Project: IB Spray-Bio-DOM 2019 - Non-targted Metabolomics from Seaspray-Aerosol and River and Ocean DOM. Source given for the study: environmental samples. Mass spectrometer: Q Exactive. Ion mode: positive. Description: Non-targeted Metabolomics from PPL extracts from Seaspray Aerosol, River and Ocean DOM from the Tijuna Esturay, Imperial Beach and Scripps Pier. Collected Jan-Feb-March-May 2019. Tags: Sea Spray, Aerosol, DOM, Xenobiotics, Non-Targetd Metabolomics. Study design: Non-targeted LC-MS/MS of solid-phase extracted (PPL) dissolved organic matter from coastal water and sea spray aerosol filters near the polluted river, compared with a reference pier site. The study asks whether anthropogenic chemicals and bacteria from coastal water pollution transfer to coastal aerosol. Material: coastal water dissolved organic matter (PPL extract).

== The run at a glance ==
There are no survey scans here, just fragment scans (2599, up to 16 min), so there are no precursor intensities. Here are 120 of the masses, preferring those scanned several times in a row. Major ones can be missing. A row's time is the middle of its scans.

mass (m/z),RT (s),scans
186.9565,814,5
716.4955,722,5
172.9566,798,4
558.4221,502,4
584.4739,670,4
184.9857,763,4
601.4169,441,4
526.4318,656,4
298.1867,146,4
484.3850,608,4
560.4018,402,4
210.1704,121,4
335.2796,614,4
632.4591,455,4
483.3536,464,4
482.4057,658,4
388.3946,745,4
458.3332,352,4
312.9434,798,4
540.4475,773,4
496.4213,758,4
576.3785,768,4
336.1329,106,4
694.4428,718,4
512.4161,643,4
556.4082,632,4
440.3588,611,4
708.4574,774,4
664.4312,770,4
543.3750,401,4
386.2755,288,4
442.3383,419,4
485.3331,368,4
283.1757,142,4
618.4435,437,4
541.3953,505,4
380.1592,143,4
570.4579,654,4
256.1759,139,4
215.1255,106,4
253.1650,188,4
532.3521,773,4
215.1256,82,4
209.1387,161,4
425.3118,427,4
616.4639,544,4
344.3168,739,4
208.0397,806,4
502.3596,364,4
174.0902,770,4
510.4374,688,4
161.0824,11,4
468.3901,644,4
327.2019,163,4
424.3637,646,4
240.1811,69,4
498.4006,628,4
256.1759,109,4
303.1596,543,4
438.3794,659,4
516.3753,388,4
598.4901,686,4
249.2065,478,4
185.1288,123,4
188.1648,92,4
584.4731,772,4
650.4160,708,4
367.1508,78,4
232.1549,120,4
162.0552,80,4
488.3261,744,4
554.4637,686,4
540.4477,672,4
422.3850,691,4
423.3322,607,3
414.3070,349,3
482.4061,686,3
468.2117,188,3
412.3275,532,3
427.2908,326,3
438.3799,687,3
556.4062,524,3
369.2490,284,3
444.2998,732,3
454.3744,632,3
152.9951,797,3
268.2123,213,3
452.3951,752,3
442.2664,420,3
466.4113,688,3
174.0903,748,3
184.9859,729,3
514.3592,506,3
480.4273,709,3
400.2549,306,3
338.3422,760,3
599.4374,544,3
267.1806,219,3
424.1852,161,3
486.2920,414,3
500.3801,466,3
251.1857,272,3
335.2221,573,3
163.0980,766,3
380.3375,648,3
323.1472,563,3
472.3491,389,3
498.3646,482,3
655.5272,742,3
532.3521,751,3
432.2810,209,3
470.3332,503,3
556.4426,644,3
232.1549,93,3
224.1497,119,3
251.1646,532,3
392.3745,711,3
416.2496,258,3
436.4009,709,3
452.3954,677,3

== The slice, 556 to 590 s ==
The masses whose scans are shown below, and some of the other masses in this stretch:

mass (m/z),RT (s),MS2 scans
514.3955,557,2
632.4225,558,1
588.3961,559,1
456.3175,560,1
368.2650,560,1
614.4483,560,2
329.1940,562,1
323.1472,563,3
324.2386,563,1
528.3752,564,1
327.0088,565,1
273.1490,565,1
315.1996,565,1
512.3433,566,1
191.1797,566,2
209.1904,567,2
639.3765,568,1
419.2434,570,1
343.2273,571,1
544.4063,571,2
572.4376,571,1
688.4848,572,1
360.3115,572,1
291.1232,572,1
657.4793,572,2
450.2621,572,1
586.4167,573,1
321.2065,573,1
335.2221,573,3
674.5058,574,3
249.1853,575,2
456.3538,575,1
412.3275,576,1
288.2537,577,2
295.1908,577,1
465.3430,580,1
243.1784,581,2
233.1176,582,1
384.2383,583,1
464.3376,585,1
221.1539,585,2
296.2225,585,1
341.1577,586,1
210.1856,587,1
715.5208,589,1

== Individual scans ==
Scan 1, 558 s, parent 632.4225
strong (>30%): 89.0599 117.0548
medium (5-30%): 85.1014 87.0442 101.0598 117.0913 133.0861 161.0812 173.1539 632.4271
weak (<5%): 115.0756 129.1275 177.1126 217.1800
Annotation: [M+NH4]+ of C29H58O13; a weak lead is CCCCCCOCCOCCOCCOCCOCCOCCOCCOCCOCCOCCOCC(=O)OC or something close to it. Class: Carboxylic acids and derivatives.
Peak assignments:
- 85.1014 C6H13+
- 87.0442 C4H7O2+
- 89.0599 C4H9O2+
- 101.0598 C5H9O2+
- 115.0756 C6H11O2+
- 117.0548 C5H9O3+
- 117.0913 C6H13O2+
- 129.1275 C8H17O+
- 161.0812 C7H13O4+
- 173.1539 C10H21O2+
- 632.4271 C29H62NO13+ (precursor)
Ranked candidates for C29H58O13 [M+NH4]+:
- CCCCCCOCCOCCOCCOCCOCCOCCOCCOCCOCCOCCOCC(=O)OC: 0.39
- CCCCCCOCCOCCOCCOCCOCCOCCOCCOCCOCCOCCOCCC(=O)O: 0.04
- not listed: 0.57

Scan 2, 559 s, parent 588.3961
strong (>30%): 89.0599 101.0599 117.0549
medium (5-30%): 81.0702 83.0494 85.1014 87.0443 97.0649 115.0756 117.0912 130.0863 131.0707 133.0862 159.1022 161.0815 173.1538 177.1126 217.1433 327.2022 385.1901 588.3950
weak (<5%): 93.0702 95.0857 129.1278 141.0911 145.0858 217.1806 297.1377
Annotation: [M+NH4]+ of C27H54O12; a weak lead is CCCCCCOCCOCCOCCOCCOCCOCCOCCOCCOCCOCC(=O)OC or something close to it.
Peak assignments:
- 81.0702 C6H9+
- 83.0494 C5H7O+
- 85.1014 C6H13+
- 87.0443 C4H7O2+
- 89.0599 C4H9O2+
- 95.0857 C7H11+
- 97.0649 C6H9O+
- 101.0599 C5H9O2+
- 115.0756 C6H11O2+
- 117.0549 C5H9O3+
- 117.0912 C6H13O2+
- 131.0707 C6H11O3+
- 141.0911 C8H13O2+
- 145.0858 C7H13O3+
- 159.1022 C8H15O3+
- 161.0815 C7H13O4+
- 173.1538 C10H21O2+
- 177.1126 C8H17O4+
- 217.1433 C11H21O4+
- 327.2022 C14H31O8+
- 588.3950 C27H58NO12+ (precursor)
Ranked candidates for C27H54O12 [M+NH4]+:
- CCCCCCOCCOCCOCCOCCOCCOCCOCCOCCOCCOCC(=O)OC: 0.20
- CCCCCCOCCOCCOCCOCCOCCOCCOCCOCCOCCOCCC(=O)O: 0.08
- not listed: 0.72

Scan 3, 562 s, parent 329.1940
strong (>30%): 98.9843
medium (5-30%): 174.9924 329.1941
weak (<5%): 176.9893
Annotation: Likely formula C15H30O6 ([M+Na]+, ion C15H30NaO6+). This ion alone may not settle the call.

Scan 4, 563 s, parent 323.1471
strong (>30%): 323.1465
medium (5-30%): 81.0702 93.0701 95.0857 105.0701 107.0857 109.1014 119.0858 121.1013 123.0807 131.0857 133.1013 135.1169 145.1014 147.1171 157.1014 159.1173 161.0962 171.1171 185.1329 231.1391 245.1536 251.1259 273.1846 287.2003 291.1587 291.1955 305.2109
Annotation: Best ion formula, uncertain: C15H24NaO6+.
Peak assignments:
- 81.0702 C6H9+
- 93.0701 C7H9+
- 95.0857 C7H11+
- 105.0701 C8H9+
- 107.0857 C8H11+
- 109.1014 C8H13+
- 119.0858 C9H11+
- 121.1013 C9H13+
- 123.0807 C8H11O+
- 131.0857 C10H11+
- 135.1169 C10H15+ loss of C5H9NaO6
- 145.1014 C11H13+
- 147.1171 C11H15+ loss of C4H9NaO6
- 157.1014 C12H13+
- 159.1173 C12H15+
- 161.0962 C11H13O+
- 171.1171 C13H15+
- 185.1329 C14H17+
- 231.1391 C15H19O2+
- 251.1259 C12H20NaO4+ loss of C3H4O2
- 323.1465 C15H24NaO6+ (precursor)

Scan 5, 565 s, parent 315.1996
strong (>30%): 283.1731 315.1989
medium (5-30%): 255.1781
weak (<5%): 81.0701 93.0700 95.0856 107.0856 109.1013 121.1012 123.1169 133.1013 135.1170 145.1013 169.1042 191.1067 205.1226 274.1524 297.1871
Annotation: Mass differences fit CH4O to 283.1731, C2H4O2 to 255.1781. Formula candidates: C17H31O3S+, score 0.55. If C17H31O3S+: assigned ions: 283.1731 C16H27O2S+, 255.1781 C15H27OS+, 95.0856 C7H11+.

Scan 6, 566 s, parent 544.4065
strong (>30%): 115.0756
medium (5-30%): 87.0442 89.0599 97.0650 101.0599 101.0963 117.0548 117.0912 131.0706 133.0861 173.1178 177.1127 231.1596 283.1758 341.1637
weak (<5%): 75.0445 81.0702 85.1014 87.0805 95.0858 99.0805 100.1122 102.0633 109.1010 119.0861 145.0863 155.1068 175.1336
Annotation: Likely formula C26H54O10 ([M+NH4]+, ion C26H58NO10+).
Peak assignments:
- 87.0442 C4H7O2+
- 89.0599 C4H9O2+
- 97.0650 C6H9O+
- 101.0599 C5H9O2+
- 101.0963 C6H13O+
- 115.0756 C6H11O2+
- 117.0548 C5H9O3+
- 117.0912 C6H13O2+
- 131.0706 C6H11O3+
- 145.0863 C7H13O3+
- 155.1068 C9H15O2+
- 173.1178 C9H17O3+
- 175.1336 C9H19O3+
- 177.1127 C8H17O4+
- 231.1596 C12H23O4+
- 283.1758 C12H27O7+

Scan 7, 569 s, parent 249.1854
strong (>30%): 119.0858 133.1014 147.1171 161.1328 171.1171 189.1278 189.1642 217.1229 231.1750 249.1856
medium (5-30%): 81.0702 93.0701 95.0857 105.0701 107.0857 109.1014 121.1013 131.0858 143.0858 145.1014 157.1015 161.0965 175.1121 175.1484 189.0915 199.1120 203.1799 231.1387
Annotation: Ion formula C16H25O2+; adduct and structure open.
Peak assignments:
- 81.0702 C6H9+ loss of C10H16O2
- 93.0701 C7H9+ loss of C9H16O2
- 95.0857 C7H11+ loss of C9H14O2
- 105.0701 C8H9+ loss of C8H16O2
- 107.0857 C8H11+ loss of C8H14O2
- 109.1014 C8H13+ loss of C8H12O2
- 119.0858 C9H11+ loss of C7H14O2
- 121.1013 C9H13+ loss of C7H12O2
- 131.0858 C10H11+ loss of C6H14O2
- 145.1014 C11H13+ loss of C5H12O2
- 147.1171 C11H15+ loss of C5H10O2
- 161.0965 C11H13O+ loss of C5H12O
- 161.1328 C12H17+ loss of C4H8O2
- 171.1171 C13H15+
- 175.1121 C12H15O+ loss of C4H10O
- 175.1484 C13H19+ loss of C3H6O2
- 189.1278 C13H17O+ loss of C3H8O
- 189.1642 C14H21+ loss of C2H4O2
- 203.1799 C15H23+ loss of CH2O2
- 231.1750 C16H23O+ loss of H2O
- 249.1856 C16H25O2+ (precursor)

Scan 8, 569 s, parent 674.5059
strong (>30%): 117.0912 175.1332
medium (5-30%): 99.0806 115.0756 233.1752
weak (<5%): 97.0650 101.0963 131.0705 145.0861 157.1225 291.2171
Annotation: [M+NH4]+ of C33H68O12, probably PPG (11), CC(O)COC(C)COC(C)COC(C)COC(C)COC(C)COC(C)COC(C)COC(C)COC(C)COC(C)CO. Class: Organooxygen compounds.
Peak assignments:
- 99.0806 C6H11O+
- 101.0963 C6H13O+
- 115.0756 C6H11O2+
- 117.0912 C6H13O2+
- 175.1332 C9H19O3+
- 233.1752 C12H25O4+
Ranked candidates for C33H68O12 [M+NH4]+:
- PPG (11), CC(O)COC(C)COC(C)COC(C)COC(C)COC(C)COC(C)COC(C)COC(C)COC(C)COC(C)CO: 0.71
- not listed: 0.29

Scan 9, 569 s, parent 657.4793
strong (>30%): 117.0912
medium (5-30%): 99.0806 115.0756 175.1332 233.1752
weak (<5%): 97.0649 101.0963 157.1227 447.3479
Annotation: Appears at about the same time as scan 8, and together they fit one molecule, C33H68O12, as [M+NH4]+ there and [M+H]+ here. [M+H]+ of C33H68O12, probably PPG (11), CC(O)COC(C)COC(C)COC(C)COC(C)COC(C)COC(C)COC(C)COC(C)COC(C)COC(C)CO.
Peak assignments:
- 99.0806 C6H11O+
- 101.0963 C6H13O+
- 115.0756 C6H11O2+
- 117.0912 C6H13O2+
- 175.1332 C9H19O3+
- 233.1752 C12H25O4+
Ranked candidates for C33H68O12 [M+H]+:
- PPG (11), CC(O)COC(C)COC(C)COC(C)COC(C)COC(C)COC(C)COC(C)COC(C)COC(C)COC(C)CO: 0.89
- not listed: 0.11

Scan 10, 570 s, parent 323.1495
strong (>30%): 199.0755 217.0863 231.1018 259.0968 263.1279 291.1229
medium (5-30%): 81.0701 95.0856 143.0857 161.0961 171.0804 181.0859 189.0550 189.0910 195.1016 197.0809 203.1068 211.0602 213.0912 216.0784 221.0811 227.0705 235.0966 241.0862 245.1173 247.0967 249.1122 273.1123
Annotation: [M+H]+ of C17H22O6; a weak lead is COC(=O)CCC(C)=CCC1=C(C)C(=O)C(OC)=C(OC)C1=O or something close to it.
Peak assignments:
- 81.0701 C6H9+
- 95.0856 C7H11+
- 143.0857 C11H11+ loss of C6H12O6
- 161.0961 C11H13O+ loss of C6H10O5
- 171.0804 C12H11O+ loss of C5H12O5
- 181.0859 C10H13O3+ loss of C7H10O3
- 189.0550 C11H9O3+ loss of C6H14O3
- 189.0910 C12H13O2+ loss of C5H10O4
- 195.1016 C11H15O3+ loss of C6H8O3
- 197.0809 C10H13O4+ loss of C7H10O2
- 203.1068 C13H15O2+ loss of C4H8O4
- 211.0602 C10H11O5+ loss of C7H12O
- 213.0912 C14H13O2+
- 217.0863 C13H13O3+ loss of C4H10O3
- 221.0811 C12H13O4+ loss of C5H10O2
- 227.0705 C14H11O3+
- 231.1018 C14H15O3+ loss of C3H8O3
- 235.0966 C13H15O4+ loss of C4H8O2
- 241.0862 C15H13O3+
- 245.1173 C15H17O3+ loss of C2H6O3
- 247.0967 C14H15O4+ loss of C3H8O2
- 249.1122 C14H17O4+ loss of C3H6O2
- 259.0968 C15H15O4+
- 263.1279 C15H19O4+ loss of C2H4O2
- 273.1123 C16H17O4+
- 291.1229 C16H19O5+ loss of CH4O
Ranked candidates for C17H22O6 [M+H]+:
- COC(=O)CCC(C)=CCC1=C(C)C(=O)C(OC)=C(OC)C1=O: 0.35
- COC(=O)C1CCC(C2=C(C)C(=O)C(OC)=C(OC)C2=O)CC1: 0.03
- not listed: 0.62

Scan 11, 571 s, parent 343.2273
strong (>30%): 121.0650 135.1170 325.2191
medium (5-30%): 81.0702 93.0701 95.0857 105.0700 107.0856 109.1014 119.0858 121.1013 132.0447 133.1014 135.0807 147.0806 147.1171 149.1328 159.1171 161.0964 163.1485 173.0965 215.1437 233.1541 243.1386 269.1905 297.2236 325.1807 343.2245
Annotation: Likely formula C22H30O3 ([M+H]+, ion C22H31O3+).
Peak assignments:
- 81.0702 C6H9+
- 93.0701 C7H9+
- 95.0857 C7H11+
- 105.0700 C8H9+
- 107.0856 C8H11+
- 109.1014 C8H13+
- 119.0858 C9H11+
- 121.0650 C8H9O+
- 121.1013 C9H13+
- 135.0807 C9H11O+
- 135.1170 C10H15+
- 147.0806 C10H11O+ loss of C12H20O2
- 147.1171 C11H15+ loss of C11H16O3
- 149.1328 C11H17+ loss of C11H14O3
- 159.1171 C12H15+ loss of C10H16O3
- 161.0964 C11H13O+ loss of C11H18O2
- 163.1485 C12H19+ loss of C10H12O3
- 173.0965 C12H13O+ loss of C10H18O2
- 215.1437 C15H19O+ loss of C7H12O2
- 233.1541 C15H21O2+ loss of C7H10O
- 243.1386 C16H19O2+ loss of C6H12O
- 269.1905 C19H25O+ loss of C3H6O2
- 343.2245 C22H31O3+ (precursor)
Ranked candidates for C22H30O3 [M+H]+:
- 3-oxo-23,24-bisnorchola-1,4-dien-22-oate, CC(C(=O)O)C1CCC2C3CCC4=CC(=O)C=CC4(C)C3CCC12C: 0.34
- not listed: 0.66

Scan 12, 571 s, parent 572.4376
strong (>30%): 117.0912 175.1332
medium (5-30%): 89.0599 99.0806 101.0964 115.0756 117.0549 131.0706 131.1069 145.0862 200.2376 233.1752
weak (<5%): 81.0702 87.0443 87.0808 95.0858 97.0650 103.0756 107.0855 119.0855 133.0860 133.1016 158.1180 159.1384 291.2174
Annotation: Likely formula C28H58O10 ([M+NH4]+, ion C28H62NO10+).
Peak assignments:
- 87.0443 C4H7O2+
- 89.0599 C4H9O2+
- 97.0650 C6H9O+
- 99.0806 C6H11O+
- 101.0964 C6H13O+
- 115.0756 C6H11O2+
- 117.0549 C5H9O3+
- 117.0912 C6H13O2+
- 131.0706 C6H11O3+
- 131.1069 C7H15O2+
- 145.0862 C7H13O3+
- 175.1332 C9H19O3+
- 200.2376 C13H30N+
- 233.1752 C12H25O4+
Ranked candidates for C28H58O10 [M+NH4]+:
- COCC(C)OCC(C)OCC(C)OCC(C)OCC(C)OCC(C)OCC(C)OCC(C)OCC(C)O: 0.22
- COC(C)COC(C)COC(C)COC(C)COC(C)COC(C)COC(C)COC(C)COC(C)CO: 0.12
- not listed: 0.66

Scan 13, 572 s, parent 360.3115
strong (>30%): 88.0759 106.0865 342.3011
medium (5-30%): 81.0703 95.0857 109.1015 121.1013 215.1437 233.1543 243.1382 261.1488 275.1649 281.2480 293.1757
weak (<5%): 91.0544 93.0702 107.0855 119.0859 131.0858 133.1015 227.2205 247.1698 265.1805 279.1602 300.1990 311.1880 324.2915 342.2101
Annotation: Likely formula C20H41NO4 ([M+H]+, ion C20H42NO4+).
Peak assignments:
- 81.0703 C6H9+
- 88.0759 C4H10NO+
- 91.0544 C7H7+
- 93.0702 C7H9+
- 95.0857 C7H11+
- 106.0865 C4H12NO2+
- 107.0855 C8H11+
- 109.1015 C8H13+
- 121.1013 C9H13+
- 281.2480 C18H33O2+
- 342.3011 C20H40NO3+ loss of H2O
Ranked candidates for C20H41NO4 [M+H]+:
- 16-hydroxy-N,N-bis(2-hydroxyethyl)hexadecanamide, O=C(CCCCCCCCCCCCCCCO)N(CCO)CCO: 0.51
- not listed: 0.49

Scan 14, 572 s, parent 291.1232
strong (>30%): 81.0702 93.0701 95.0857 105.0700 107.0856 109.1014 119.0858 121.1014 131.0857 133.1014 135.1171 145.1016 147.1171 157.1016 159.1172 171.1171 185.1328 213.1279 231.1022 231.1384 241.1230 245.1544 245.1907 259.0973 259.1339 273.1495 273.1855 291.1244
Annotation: Best ion formula, uncertain: C16H19O5+.
Peak assignments:
- 81.0702 C6H9+
- 93.0701 C7H9+ loss of C9H10O5
- 95.0857 C7H11+ loss of C9H8O5
- 105.0700 C8H9+ loss of C8H10O5
- 107.0856 C8H11+ loss of C8H8O5
- 109.1014 C8H13+ loss of C8H6O5
- 119.0858 C9H11+ loss of C7H8O5
- 121.1014 C9H13+ loss of C7H6O5
- 131.0857 C10H11+ loss of C6H8O5
- 135.1171 C10H15+ loss of C6H4O5
- 145.1016 C11H13+ loss of C5H6O5
- 147.1171 C11H15+ loss of C5H4O5
- 157.1016 C12H13+ loss of C4H6O5
- 159.1172 C12H15+ loss of C4H4O5
- 171.1171 C13H15+ loss of C3H4O5
- 185.1328 C14H17+ loss of C2H2O5
- 213.1279 C15H17O+ loss of CH2O4
- 231.1022 C14H15O3+ loss of C2H4O2
- 259.0973 C15H15O4+ loss of CH4O
- 291.1244 C16H19O5+ (precursor)

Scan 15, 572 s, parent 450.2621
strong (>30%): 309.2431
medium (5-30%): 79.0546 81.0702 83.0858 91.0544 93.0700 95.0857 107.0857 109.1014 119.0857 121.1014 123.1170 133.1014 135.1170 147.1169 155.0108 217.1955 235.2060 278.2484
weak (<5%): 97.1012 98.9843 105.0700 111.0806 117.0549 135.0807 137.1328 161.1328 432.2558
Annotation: Fragments are those of a lysophosphatidylethanolamine. Mass fits LPE 16:2, C21H40NO7P, as [M+H]+.
Peak assignments:
- 79.0546 C6H7+
- 81.0702 C6H9+
- 83.0858 C6H11+
- 91.0544 C7H7+
- 93.0700 C7H9+
- 95.0857 C7H11+
- 98.9843 H4O4P+
- 105.0700 C8H9+
- 107.0857 C8H11+
- 109.1014 C8H13+
- 111.0806 C7H11O+
- 117.0549 C5H9O3+
- 119.0857 C9H11+
- 121.1014 C9H13+
- 123.1170 C9H15+
- 135.0807 C9H11O+
- 135.1170 C10H15+
- 137.1328 C10H17+
- 147.1169 C11H15+
- 155.0108 C3H8O5P+
- 161.1328 C12H17+
- 217.1955 C16H25+
- 235.2060 C16H27O+
- 278.2484 C18H32NO+ loss of C3H9O6P
- 309.2431 C19H33O3+ loss of C2H8NO4P

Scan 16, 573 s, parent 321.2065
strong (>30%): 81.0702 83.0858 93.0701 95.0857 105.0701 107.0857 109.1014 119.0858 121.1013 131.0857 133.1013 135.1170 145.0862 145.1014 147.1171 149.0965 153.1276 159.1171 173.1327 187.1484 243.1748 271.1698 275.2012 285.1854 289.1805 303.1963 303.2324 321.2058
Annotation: Likely formula C19H28O4 ([M+H]+, ion C19H29O4+). This scan alone may not settle the call.
Peak assignments:
- 81.0702 C6H9+
- 83.0858 C6H11+
- 93.0701 C7H9+
- 95.0857 C7H11+
- 105.0701 C8H9+
- 107.0857 C8H11+
- 109.1014 C8H13+
- 119.0858 C9H11+
- 121.1013 C9H13+
- 131.0857 C10H11+ loss of C9H18O4
- 135.1170 C10H15+ loss of C9H14O4
- 145.0862 C7H13O3+ loss of C12H16O
- 145.1014 C11H13+ loss of C8H16O4
- 147.1171 C11H15+ loss of C8H14O4
- 149.0965 C10H13O+ loss of C9H16O3
- 153.1276 C10H17O+ loss of C9H12O3
- 159.1171 C12H15+ loss of C7H14O4
- 173.1327 C13H17+ loss of C6H12O4
- 187.1484 C14H19+ loss of C5H10O4
- 243.1748 C17H23O+ loss of C2H6O3
- 271.1698 C18H23O2+
- 275.2012 C18H27O2+ loss of CH2O2
- 285.1854 C19H25O2+ loss of 2 H2O
- 289.1805 C18H25O3+ loss of CH4O
- 303.1963 C19H27O3+ loss of H2O
- 321.2058 C19H29O4+ (precursor)

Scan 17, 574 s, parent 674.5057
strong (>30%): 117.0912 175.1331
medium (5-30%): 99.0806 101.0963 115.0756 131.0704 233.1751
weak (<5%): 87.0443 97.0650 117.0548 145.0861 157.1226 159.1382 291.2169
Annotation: [M+NH4]+ of C33H68O12, probably PPG (11), CC(O)COC(C)COC(C)COC(C)COC(C)COC(C)COC(C)COC(C)COC(C)COC(C)COC(C)CO.
Peak assignments:
- 99.0806 C6H11O+
- 101.0963 C6H13O+
- 115.0756 C6H11O2+
- 117.0912 C6H13O2+
- 131.0704 C6H11O3+
- 145.0861 C7H13O3+
- 175.1331 C9H19O3+
- 233.1751 C12H25O4+
Ranked candidates for C33H68O12 [M+NH4]+:
- PPG (11), CC(O)COC(C)COC(C)COC(C)COC(C)COC(C)COC(C)COC(C)COC(C)COC(C)COC(C)CO: 0.71
- not listed: 0.29

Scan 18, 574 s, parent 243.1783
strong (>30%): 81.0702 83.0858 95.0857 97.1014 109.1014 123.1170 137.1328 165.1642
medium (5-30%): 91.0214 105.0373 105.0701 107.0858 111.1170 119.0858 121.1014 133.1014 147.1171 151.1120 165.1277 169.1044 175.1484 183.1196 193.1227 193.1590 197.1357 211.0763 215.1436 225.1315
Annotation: Mass differences fit C2H6O to 197.1357. Formula candidates: C14H27OS+, score 0.56. If C14H27OS+: assigned ions: 197.1357 C12H21S+, 193.1590 C13H21O+, 183.1196 C11H19S+, 175.1484 C13H19+, 169.1044 C10H17S+, 165.1642 C12H21+, 165.1277 C11H17O+, 151.1120 C10H15O+, 147.1171 C11H15+, 137.1328 C10H17+, 123.1170 C9H15+, 121.1014 C9H13+, 119.0858 C9H11+, 111.1170 C8H15+, 109.1014 C8H13+, 107.0858 C8H11+, 105.0701 C8H9+, 105.0373 C4H9OS+, 97.1014 C7H13+, 95.0857 C7H11+, 91.0214 C3H7OS+, 83.0858 C6H11+, 81.0702 C6H9+.

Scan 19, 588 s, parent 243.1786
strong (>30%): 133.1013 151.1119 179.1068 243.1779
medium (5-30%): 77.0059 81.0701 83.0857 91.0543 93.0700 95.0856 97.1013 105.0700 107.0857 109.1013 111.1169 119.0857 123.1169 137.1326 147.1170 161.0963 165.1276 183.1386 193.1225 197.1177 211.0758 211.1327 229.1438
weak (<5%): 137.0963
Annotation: Likely formula C14H26OS ([M+H]+, ion C14H27OS+). This scan alone may not settle the call.
Peak assignments:
- 77.0059 C2H5OS+ loss of C12H22
- 81.0701 C6H9+ loss of C8H18OS
- 83.0857 C6H11+ loss of C8H16OS
- 91.0543 C7H7+
- 93.0700 C7H9+
- 95.0856 C7H11+ loss of C7H16OS
- 97.1013 C7H13+ loss of C7H14OS
- 105.0700 C8H9+
- 107.0857 C8H11+
- 109.1013 C8H13+ loss of C6H14OS
- 111.1169 C8H15+ loss of C6H12OS
- 119.0857 C9H11+
- 123.1169 C9H15+ loss of C5H12OS
- 137.0963 C9H13O+
- 137.1326 C10H17+ loss of C4H10OS
- 147.1170 C11H15+
- 151.1119 C10H15O+
- 165.1276 C11H17O+
- 243.1779 C14H27OS+ (precursor)

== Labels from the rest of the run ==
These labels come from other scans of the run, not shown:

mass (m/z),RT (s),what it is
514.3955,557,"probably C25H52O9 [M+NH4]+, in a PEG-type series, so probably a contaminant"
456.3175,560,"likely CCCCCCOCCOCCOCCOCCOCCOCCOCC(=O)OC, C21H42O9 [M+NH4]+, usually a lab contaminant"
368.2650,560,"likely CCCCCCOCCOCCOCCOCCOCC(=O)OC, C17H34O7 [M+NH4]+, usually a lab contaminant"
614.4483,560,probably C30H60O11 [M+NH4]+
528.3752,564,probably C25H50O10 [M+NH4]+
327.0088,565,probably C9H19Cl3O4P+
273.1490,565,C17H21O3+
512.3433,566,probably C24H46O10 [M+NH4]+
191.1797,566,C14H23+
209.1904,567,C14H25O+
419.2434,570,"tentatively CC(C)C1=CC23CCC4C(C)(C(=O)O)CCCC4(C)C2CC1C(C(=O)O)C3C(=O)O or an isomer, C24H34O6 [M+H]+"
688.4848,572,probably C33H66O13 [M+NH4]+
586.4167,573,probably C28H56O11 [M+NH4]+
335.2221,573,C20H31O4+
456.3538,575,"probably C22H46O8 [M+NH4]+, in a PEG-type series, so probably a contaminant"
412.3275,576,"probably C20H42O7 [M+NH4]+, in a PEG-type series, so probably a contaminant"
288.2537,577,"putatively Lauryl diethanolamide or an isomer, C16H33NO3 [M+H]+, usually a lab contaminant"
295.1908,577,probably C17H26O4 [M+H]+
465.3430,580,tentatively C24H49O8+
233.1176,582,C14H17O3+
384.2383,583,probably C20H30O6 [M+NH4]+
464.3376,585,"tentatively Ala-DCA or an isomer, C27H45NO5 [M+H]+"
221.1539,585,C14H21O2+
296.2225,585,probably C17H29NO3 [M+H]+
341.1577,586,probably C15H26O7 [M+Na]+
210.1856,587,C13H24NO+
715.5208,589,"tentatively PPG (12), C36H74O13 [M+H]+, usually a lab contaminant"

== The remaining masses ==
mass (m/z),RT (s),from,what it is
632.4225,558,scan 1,"tentatively CCCCCCOCCOCCOCCOCCOCCOCCOCCOCCOCCOCCOCC(=O)OC or an isomer, C29H58O13 [M+NH4]+, usually a lab contaminant"
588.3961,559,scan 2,"tentatively CCCCCCOCCOCCOCCOCCOCCOCCOCCOCCOCCOCC(=O)OC or an isomer, C27H54O12 [M+NH4]+, usually a lab contaminant"
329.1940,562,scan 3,probably C15H30O6 [M+Na]+
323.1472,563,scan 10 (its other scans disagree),"tentatively COC(=O)CCC(C)=CCC1=C(C)C(=O)C(OC)=C(OC)C1=O or an isomer, C17H22O6 [M+H]+"
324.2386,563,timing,probably [M+NH4]+ of the molecule that gives 329.1940 (C15H30O6)
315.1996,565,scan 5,unassigned
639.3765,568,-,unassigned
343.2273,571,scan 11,probably C22H30O3 [M+H]+
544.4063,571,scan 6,"probably C26H54O10 [M+NH4]+, in a PEG-type series, so probably a contaminant"
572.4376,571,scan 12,probably C28H58O10 [M+NH4]+
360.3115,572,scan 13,probably C20H41NO4 [M+H]+
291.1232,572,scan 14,tentatively C16H19O5+
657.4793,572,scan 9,"likely PPG (11), C33H68O12 [M+H]+, usually a lab contaminant"
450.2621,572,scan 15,"LPE 16:2, C21H40NO7P [M+H]+"
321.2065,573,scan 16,probably C19H28O4 [M+H]+
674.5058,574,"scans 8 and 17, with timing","probably [M+NH4]+ of the molecule that gives 657.4793 (likely PPG (11)), usually a lab contaminant"
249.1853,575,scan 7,C16H25O2+
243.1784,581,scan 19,probably C14H26OS [M+H]+

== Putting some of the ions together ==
- At 562 s, 2 masses probably come from one molecule, C15H30O6: 329.1940 [M+Na]+ and 324.2386 [M+NH4]+.
- At 572 s, 2 masses probably come from one molecule, likely PPG (11) (C33H68O12), usually a lab contaminant: 657.4793 [M+H]+ and 674.5058 [M+NH4]+.